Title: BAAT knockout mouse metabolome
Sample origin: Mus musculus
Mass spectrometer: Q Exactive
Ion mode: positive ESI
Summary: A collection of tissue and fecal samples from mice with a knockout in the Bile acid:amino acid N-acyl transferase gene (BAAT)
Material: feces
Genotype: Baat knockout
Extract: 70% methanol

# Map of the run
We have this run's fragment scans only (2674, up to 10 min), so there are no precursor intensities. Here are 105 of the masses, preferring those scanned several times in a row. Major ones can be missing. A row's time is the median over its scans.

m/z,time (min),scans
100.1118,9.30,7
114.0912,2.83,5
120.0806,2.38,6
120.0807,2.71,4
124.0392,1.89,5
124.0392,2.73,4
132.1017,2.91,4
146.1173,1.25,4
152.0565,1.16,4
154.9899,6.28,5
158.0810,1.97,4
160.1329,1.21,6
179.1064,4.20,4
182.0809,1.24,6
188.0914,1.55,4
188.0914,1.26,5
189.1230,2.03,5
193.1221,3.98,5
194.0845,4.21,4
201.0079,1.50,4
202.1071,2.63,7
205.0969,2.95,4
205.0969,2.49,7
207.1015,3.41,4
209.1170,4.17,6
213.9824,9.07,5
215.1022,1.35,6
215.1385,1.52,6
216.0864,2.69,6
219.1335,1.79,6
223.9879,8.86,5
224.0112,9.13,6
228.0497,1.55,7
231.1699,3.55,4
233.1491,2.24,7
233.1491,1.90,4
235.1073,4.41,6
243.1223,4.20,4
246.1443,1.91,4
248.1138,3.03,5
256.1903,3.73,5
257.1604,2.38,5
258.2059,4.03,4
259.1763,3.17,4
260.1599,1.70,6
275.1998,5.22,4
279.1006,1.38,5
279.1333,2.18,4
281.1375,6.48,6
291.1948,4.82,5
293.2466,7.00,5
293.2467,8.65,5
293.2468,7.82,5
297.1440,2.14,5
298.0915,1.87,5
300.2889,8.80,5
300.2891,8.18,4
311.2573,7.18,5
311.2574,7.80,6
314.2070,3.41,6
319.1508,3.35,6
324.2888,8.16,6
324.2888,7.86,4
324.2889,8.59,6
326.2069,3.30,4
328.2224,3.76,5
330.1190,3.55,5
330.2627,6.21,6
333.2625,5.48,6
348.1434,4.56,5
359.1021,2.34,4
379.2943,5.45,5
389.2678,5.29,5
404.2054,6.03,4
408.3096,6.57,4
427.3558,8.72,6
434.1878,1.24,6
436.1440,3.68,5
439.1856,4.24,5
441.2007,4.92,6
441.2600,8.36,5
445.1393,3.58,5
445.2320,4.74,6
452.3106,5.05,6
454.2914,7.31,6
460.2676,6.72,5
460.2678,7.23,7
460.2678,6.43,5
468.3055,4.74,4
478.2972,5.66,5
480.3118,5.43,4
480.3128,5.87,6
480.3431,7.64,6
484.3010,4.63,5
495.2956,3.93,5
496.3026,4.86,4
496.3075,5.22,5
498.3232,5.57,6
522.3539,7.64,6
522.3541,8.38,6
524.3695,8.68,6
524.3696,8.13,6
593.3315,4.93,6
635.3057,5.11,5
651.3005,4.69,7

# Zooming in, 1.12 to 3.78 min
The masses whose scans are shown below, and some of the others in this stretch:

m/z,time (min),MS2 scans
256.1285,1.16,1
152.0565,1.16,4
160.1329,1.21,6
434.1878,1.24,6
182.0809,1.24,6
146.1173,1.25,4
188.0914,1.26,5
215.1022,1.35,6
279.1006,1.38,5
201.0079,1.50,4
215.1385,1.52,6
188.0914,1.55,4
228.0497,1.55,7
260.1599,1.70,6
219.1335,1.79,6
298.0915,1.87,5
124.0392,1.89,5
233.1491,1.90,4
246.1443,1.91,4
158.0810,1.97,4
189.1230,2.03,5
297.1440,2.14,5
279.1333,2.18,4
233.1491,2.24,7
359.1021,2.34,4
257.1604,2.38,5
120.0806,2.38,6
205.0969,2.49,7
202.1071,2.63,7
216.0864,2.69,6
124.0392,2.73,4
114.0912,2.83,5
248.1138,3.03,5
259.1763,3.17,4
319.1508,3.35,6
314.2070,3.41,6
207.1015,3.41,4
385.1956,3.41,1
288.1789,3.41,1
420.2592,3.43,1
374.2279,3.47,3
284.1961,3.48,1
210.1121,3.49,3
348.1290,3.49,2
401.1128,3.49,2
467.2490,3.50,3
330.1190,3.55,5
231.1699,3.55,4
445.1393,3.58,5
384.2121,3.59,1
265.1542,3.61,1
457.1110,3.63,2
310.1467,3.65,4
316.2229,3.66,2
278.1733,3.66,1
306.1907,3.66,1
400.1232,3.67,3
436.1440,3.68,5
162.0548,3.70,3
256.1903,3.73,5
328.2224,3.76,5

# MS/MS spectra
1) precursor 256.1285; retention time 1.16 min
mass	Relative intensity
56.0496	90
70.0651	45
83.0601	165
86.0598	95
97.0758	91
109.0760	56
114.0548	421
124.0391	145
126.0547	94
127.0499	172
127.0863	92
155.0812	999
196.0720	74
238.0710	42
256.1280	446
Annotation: Ion formula C11H18N3O4+; adduct and structure open. Another ion of the same compound would help confirm this. Confidence 0.90.

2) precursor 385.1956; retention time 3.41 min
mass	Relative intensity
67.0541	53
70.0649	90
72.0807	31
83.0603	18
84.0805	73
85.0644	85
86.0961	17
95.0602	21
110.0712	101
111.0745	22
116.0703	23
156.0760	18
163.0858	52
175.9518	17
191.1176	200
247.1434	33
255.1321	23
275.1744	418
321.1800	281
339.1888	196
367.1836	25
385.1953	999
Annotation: Assigned ions: 321.1800 C17H25N2O4+, 275.1744 C16H23N2O2+, 191.1176 C11H15N2O+, 85.0644 C5H9O+, 84.0805 C5H10N+, 70.0649 C4H8N+. Tentative composition C18H29N2O7+. Confidence 0.53.

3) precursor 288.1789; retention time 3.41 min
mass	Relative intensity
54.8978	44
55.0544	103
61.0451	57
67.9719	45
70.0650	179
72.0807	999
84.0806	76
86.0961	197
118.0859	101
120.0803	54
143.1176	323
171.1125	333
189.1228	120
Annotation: Tentative composition C14H26NO5+. A better scan would help confirm this. Confidence 0.80.

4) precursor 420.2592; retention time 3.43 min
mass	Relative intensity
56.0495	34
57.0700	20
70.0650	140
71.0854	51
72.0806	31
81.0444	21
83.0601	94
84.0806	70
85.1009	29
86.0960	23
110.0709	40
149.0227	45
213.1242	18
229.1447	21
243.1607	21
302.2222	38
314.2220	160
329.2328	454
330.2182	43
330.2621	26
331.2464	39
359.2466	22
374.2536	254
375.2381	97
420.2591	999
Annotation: Peaks explained: 374.2536 C20H32N5O2+, 329.2328 C19H29N4O+, 314.2220 C19H28N3O+. Tentative composition C21H34N5O4+. Confidence 0.50.

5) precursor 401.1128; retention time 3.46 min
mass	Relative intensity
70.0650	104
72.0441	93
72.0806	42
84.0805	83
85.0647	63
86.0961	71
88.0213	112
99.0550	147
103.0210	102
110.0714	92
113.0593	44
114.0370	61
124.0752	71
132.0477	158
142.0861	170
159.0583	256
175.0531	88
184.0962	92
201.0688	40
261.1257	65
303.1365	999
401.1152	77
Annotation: Assigned ions: 303.1365 C13H23N2O4S+, 159.0583 C6H11N2OS+, 142.0861 C7H12NO2+, 132.0477 C5H10NOS+, 99.0550 C4H7N2O+, 88.0213 C3H6NS+. Tentatively S-acetylphosphopantotheine, CC(=O)SCCNC(=O)CCNC(=O)C(O)C(C)(C)COP(=O)(O)O (C13H25N2O8PS, [M+H]+). Confidence 0.58. Class: Carboxylic acids and derivatives.
Structure candidates for C13H25N2O8PS [M+H]+, most likely first:
  S-acetylphosphopantotheine, CC(=O)SCCNC(=O)CCNC(=O)C(O)C(C)(C)COP(=O)(O)O (0.58)
  none of these (0.42)

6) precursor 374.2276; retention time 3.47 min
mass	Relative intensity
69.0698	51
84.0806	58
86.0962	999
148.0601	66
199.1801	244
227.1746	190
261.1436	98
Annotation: [M+H]+ of C17H31N3O6; a weak lead is Ile-Ile-Glu, CCC(C)C(N)C(=O)NC(C(=O)NC(CCC(=O)O)C(=O)O)C(C)CC or something close to it. Confidence 0.51.
Structure candidates for C17H31N3O6 [M+H]+, most likely first:
  Ile-Ile-Glu, CCC(C)C(N)C(=O)NC(C(=O)NC(CCC(=O)O)C(=O)O)C(C)CC (0.17)
  Leu-Leu-Glu, CC(C)CC(N)C(=O)NC(CC(C)C)C(=O)NC(CCC(=O)O)C(=O)O (0.10)
  Ile-Leu-Glu, CCC(C)C(N)C(=O)NC(CC(C)C)C(=O)NC(CCC(=O)O)C(=O)O (0.07)
  Leu-Ile-Glu, CCC(C)C(NC(=O)C(N)CC(C)C)C(=O)NC(CCC(=O)O)C(=O)O (0.05)
  none of these (0.61)

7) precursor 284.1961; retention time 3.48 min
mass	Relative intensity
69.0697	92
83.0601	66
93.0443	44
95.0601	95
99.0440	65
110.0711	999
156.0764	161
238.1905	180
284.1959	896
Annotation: Fragment formulas: 238.1905 C13H24N3O+, 156.0764 C6H10N3O2+, 110.0711 C5H8N3+, 95.0601 C5H7N2+, 83.0601 C4H7N2+, 69.0697 C5H9+. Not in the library, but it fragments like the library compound (CCCCCCCCC(=O)NC(Cc1c[nH]cn1)C(=O)O) offset by -12.0000 = -C. (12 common, 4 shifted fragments) Formula C14H25N3O3, [M+H]+. Treat the relationship as a lead only.

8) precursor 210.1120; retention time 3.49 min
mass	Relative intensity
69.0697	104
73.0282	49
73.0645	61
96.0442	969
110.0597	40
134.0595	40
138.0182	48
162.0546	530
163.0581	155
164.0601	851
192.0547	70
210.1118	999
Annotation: Fragments: 162.0546 C9H8NO2+, 138.0182 C6H4NO3+, 96.0442 C5H6NO+, 73.0645 C4H9O+, 73.0282 C3H5O2+, 69.0697 C5H9+. Tentative composition C11H16NO3+. Confidence 0.76.
Structure candidates for C11H15NO3 [M+H]+, most likely first:
  2-(3-hydroxypyridin-1-ium-1-yl)-4-methylpentanoate, CC(C)CC(C(=O)[O-])[n+]1cccc(O)c1 (0.14)
  none of these (0.86)

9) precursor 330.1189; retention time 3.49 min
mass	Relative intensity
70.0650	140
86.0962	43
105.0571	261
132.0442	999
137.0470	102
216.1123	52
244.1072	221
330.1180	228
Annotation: Fragment formulas: 244.1072 C13H14N3O2+, 216.1123 C12H14N3O+, 132.0442 C8H6NO+, 70.0650 C4H8N+. C15H16N5O4+; most likely C15H15N5O4 as [M+H]+. No structure assigned. Confidence 0.77.

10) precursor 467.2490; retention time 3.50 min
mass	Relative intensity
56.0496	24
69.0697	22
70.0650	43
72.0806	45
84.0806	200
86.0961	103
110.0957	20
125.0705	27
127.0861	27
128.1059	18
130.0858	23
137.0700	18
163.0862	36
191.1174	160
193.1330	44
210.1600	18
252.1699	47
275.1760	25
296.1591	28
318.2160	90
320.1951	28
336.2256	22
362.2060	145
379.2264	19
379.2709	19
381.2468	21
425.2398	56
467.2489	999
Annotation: Fragments: 362.2060 C19H28N3O4+, 191.1174 C11H15N2O+, 84.0806 C5H10N+. Tentative composition C22H35N4O7+. Confidence 0.66.
Structure candidates for C22H34N4O7 [M+H]+, most likely first:
  CC(=O)NC(CCCCN=c1ccn(CCCCC(NC(C)=O)C(=O)O)c(C)c1O)C(=O)O (0.11)
  none of these (0.89)

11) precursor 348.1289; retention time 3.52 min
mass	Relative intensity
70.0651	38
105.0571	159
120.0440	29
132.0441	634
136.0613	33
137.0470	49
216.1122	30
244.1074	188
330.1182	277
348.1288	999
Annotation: Tentative composition C15H18N5O5+. Another ion of the same compound would help confirm this. Confidence 0.89.

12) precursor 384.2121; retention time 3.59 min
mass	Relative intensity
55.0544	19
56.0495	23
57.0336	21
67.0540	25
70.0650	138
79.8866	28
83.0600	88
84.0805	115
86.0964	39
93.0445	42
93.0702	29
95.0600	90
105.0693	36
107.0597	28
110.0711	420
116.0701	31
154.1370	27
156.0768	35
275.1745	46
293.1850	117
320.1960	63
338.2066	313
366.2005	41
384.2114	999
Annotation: Fragment formulas: 338.2066 C17H28N3O4+, 293.1850 C16H25N2O3+, 110.0711 C5H8N3+, 95.0600 C5H7N2+, 84.0805 C5H10N+, 70.0650 C4H8N+. C18H30N3O6+; most likely C18H29N3O6 as [M+H]+. No structure assigned. Confidence 0.78.
Structure candidates for C18H29N3O6 [M+H]+, most likely first:
  O=C(O)CCCCCCCCCC(O)C(=O)NC(Cc1cnc[nH]1)C(=O)O (in silico) (0.12)
  O=C(CCCCCCCC(=O)OCCCO)NC(Cc1c[nH]cn1)C(=O)O (in silico) (0.03)
  none of these (0.85)

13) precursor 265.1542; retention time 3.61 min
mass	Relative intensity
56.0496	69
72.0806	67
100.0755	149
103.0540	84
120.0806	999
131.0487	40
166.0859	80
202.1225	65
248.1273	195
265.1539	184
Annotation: Assigned product ions: 248.1273 C14H18NO3+, 166.0859 C9H12NO2+, 120.0806 C8H10N+, 103.0540 C8H7+, 100.0755 C5H10NO+, 56.0496 C3H6N+. Ion formula C14H21N2O3+; adduct and structure open. Confidence 1.00. Class: Carboxylic acids and derivatives.

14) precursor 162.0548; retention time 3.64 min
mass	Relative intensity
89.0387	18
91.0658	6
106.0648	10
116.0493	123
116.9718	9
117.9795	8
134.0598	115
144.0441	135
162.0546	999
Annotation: Assigned ions: 144.0441 C9H6NO+, 134.0598 C8H8NO+, 116.0493 C8H6N+. C9H8NO2+; most likely C9H7NO2 as [M+H]+. No structure assigned. Confidence 0.96. Class: Quinolines and derivatives.
Structure candidates for C9H7NO2 [M+H]+, most likely first:
  Quinoline-4,8-diol, Oc1ccnc2c(O)cccc12 (0.06)
  quinoline-2,6-diol, Oc1ccc2nc(O)ccc2c1 (0.05)
  1,5-isoquinolinediol, O=c1[nH]ccc2c(O)cccc12 (0.04)
  4,6-Dihydroxyquinoline, O=c1cc[nH]c2ccc(O)cc12 (0.04)
  none of these (0.81)

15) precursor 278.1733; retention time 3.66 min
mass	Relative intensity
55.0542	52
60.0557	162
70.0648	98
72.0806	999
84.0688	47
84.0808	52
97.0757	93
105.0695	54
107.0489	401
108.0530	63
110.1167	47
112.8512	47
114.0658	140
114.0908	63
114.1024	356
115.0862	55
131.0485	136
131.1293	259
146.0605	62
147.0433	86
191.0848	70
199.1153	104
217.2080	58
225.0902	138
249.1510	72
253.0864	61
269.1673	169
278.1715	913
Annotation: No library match. No confident formula. Low-mass fragments fit 131.1293 C5H15N4+, 114.1024 C5H12N3+, 114.0658 C4H8N3O+, 107.0489 C7H7O+, 72.0806 C4H10N+.

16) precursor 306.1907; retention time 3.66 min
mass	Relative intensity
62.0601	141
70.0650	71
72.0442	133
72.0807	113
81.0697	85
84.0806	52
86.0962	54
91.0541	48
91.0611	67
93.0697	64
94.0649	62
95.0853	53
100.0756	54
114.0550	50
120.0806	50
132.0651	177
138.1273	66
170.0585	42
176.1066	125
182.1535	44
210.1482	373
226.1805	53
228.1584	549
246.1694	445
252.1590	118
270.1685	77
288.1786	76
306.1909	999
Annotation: Assigned product ions: 246.1694 C12H24NO4+, 228.1584 C12H22NO3+, 210.1482 C12H20NO2+. C14H28NO6+; most likely C14H27NO6 as [M+H]+. No structure assigned. Confidence 0.74.

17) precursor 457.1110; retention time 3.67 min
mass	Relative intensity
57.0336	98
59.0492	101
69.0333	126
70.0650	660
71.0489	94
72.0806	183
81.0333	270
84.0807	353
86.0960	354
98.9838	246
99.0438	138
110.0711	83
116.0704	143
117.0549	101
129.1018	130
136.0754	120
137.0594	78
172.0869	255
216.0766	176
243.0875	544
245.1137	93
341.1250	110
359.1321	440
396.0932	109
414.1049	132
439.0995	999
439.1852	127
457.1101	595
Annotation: Fragments: 439.0995 C17H20N4O8P+, 243.0875 C12H11N4O2+, 172.0869 C10H10N3+, 84.0807 C5H10N+, 81.0333 C5H5O+, 70.0650 C4H8N+. Formula C17H21N4O9P, ion [M+H]+. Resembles flavin mononucleotide (Cc1cc2nc3c(=O)[nH]c(=O)nc-3n(CC(O)C(O)C(O)COP(=O)(O)O)c2cc1C) but not peak for peak; possibly an isomer.

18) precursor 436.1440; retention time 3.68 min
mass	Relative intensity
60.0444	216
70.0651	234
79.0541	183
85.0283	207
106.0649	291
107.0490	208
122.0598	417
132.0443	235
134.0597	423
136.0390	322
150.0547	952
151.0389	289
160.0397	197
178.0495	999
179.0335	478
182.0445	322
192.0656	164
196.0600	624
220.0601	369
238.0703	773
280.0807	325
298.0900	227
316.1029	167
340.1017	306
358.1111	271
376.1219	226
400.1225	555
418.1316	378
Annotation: Assigned product ions: 400.1225 C17H22NO10+, 238.0703 C11H12NO5+, 196.0600 C9H10NO4+, 179.0335 C9H7O4+, 178.0495 C9H8NO3+, 150.0547 C8H8NO2+. C17H26NO12+; most likely C17H25NO12 as [M+H]+. No structure assigned. Confidence 0.99.
Structure candidates for C17H25NO12 [M+H]+, most likely first:
  CC(=O)NC1C(O)CC(O)(C(=O)O)OC1C(OC(C)=O)C(COC(C)=O)OC(C)=O (0.46)
  CC(=O)NC1C(OC(C)=O)CC(O)(C(=O)O)OC1C(OC(C)=O)C(O)COC(C)=O (0.22)
  CC(=O)NC1C(OC(C)=O)CC(O)(C(=O)O)OC1C(O)C(COC(C)=O)OC(C)=O (0.06)
  none of these (0.26)

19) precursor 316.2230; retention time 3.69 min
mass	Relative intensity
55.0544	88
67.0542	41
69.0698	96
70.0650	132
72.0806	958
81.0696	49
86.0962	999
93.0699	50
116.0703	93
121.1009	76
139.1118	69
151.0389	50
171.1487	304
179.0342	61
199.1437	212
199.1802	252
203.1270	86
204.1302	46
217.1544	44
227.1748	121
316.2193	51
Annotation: Peaks explained: 199.1802 C11H23N2O+, 199.1437 C10H19N2O2+, 171.1487 C9H19N2O+, 86.0962 C5H12N+, 72.0806 C4H10N+, 70.0650 C4H8N+. C15H30N3O4+; most likely C15H29N3O4 as [M+H]+. No structure assigned. Confidence 0.98.

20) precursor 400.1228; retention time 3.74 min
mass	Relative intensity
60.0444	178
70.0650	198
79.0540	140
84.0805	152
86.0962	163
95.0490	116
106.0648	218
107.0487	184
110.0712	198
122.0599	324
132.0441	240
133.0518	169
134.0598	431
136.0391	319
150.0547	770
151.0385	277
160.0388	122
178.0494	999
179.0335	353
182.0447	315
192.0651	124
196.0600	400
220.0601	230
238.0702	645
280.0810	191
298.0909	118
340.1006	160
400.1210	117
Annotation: Comes out with scan 18, and together they fit one molecule, C17H25NO12, as [M+H]+ there and [M+H-2H2O]+ here. So this ion is probably C17H22NO10+.

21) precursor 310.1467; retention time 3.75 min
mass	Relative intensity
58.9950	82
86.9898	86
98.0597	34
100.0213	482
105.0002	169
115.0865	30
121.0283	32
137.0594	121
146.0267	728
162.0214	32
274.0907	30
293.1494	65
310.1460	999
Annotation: C16H24NO3S+ fits the precursor's mass; [M+H]+ of C16H23NO3S. Structure not assigned.

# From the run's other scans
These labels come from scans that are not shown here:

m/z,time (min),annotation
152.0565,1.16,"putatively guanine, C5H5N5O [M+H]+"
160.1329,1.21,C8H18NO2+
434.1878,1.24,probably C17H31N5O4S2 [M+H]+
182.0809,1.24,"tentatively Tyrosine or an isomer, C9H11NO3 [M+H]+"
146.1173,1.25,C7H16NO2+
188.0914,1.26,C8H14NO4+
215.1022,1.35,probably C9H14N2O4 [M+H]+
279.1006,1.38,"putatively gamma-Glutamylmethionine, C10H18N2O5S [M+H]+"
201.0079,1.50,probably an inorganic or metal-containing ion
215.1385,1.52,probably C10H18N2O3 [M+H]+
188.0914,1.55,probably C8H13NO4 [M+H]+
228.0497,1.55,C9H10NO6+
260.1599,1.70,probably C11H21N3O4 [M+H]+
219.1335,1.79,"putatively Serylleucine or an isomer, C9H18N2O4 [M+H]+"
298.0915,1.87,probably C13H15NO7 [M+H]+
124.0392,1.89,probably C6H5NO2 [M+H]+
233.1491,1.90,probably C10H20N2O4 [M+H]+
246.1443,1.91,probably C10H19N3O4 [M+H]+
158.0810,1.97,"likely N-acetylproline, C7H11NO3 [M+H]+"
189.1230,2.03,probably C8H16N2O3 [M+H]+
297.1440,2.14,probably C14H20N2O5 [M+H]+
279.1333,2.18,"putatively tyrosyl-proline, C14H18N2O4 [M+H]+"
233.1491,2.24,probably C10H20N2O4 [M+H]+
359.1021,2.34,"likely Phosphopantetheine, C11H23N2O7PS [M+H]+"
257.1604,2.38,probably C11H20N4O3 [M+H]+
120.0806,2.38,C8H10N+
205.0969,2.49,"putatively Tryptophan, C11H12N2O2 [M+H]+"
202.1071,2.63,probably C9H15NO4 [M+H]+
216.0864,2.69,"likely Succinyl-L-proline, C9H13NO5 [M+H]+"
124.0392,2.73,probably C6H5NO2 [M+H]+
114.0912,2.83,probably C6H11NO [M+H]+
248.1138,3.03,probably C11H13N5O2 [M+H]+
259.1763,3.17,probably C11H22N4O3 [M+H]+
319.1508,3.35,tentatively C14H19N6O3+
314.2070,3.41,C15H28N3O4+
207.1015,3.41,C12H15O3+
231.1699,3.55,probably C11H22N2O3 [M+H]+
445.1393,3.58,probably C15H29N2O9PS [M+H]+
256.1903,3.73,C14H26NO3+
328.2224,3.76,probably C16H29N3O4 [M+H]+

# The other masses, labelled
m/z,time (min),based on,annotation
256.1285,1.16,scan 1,probably C11H18N3O4+
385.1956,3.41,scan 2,tentatively C18H29N2O7+
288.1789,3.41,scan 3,tentatively C14H26NO5+
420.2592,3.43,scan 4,tentatively C21H34N5O4+
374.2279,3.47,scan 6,"tentatively Ile-Ile-Glu or an isomer, C17H31N3O6 [M+H]+"
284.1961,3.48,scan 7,probably C14H25N3O3 [M+H]+
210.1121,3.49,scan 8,tentatively C11H16NO3+
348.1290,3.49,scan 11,tentatively C15H18N5O5+
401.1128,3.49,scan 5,"tentatively S-acetylphosphopantotheine, C13H25N2O8PS [M+H]+"
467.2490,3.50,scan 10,tentatively C22H35N4O7+
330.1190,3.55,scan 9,probably C15H15N5O4 [M+H]+
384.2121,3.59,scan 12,probably C18H29N3O6 [M+H]+
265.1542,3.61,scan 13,C14H21N2O3+
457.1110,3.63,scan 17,"tentatively flavin mononucleotide or an isomer, C17H21N4O9P [M+H]+"
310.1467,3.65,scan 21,probably C16H23NO3S [M+H]+
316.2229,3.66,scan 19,probably C15H29N3O4 [M+H]+
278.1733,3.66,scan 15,unknown
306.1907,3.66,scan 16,probably C14H27NO6 [M+H]+
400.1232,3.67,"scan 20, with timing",probably [M+H-2H2O]+ of the molecule that gives 436.1440 (C17H25NO12)
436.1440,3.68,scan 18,probably C17H25NO12 [M+H]+
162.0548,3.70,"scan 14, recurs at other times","probably C9H7NO2 [M+H]+ (perhaps background, or a peak's tail)"

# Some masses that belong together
- At 3.68 min, 2 masses probably come from one molecule, C17H25NO12: 436.1440 [M+H]+ and 400.1232 [M+H-2H2O]+.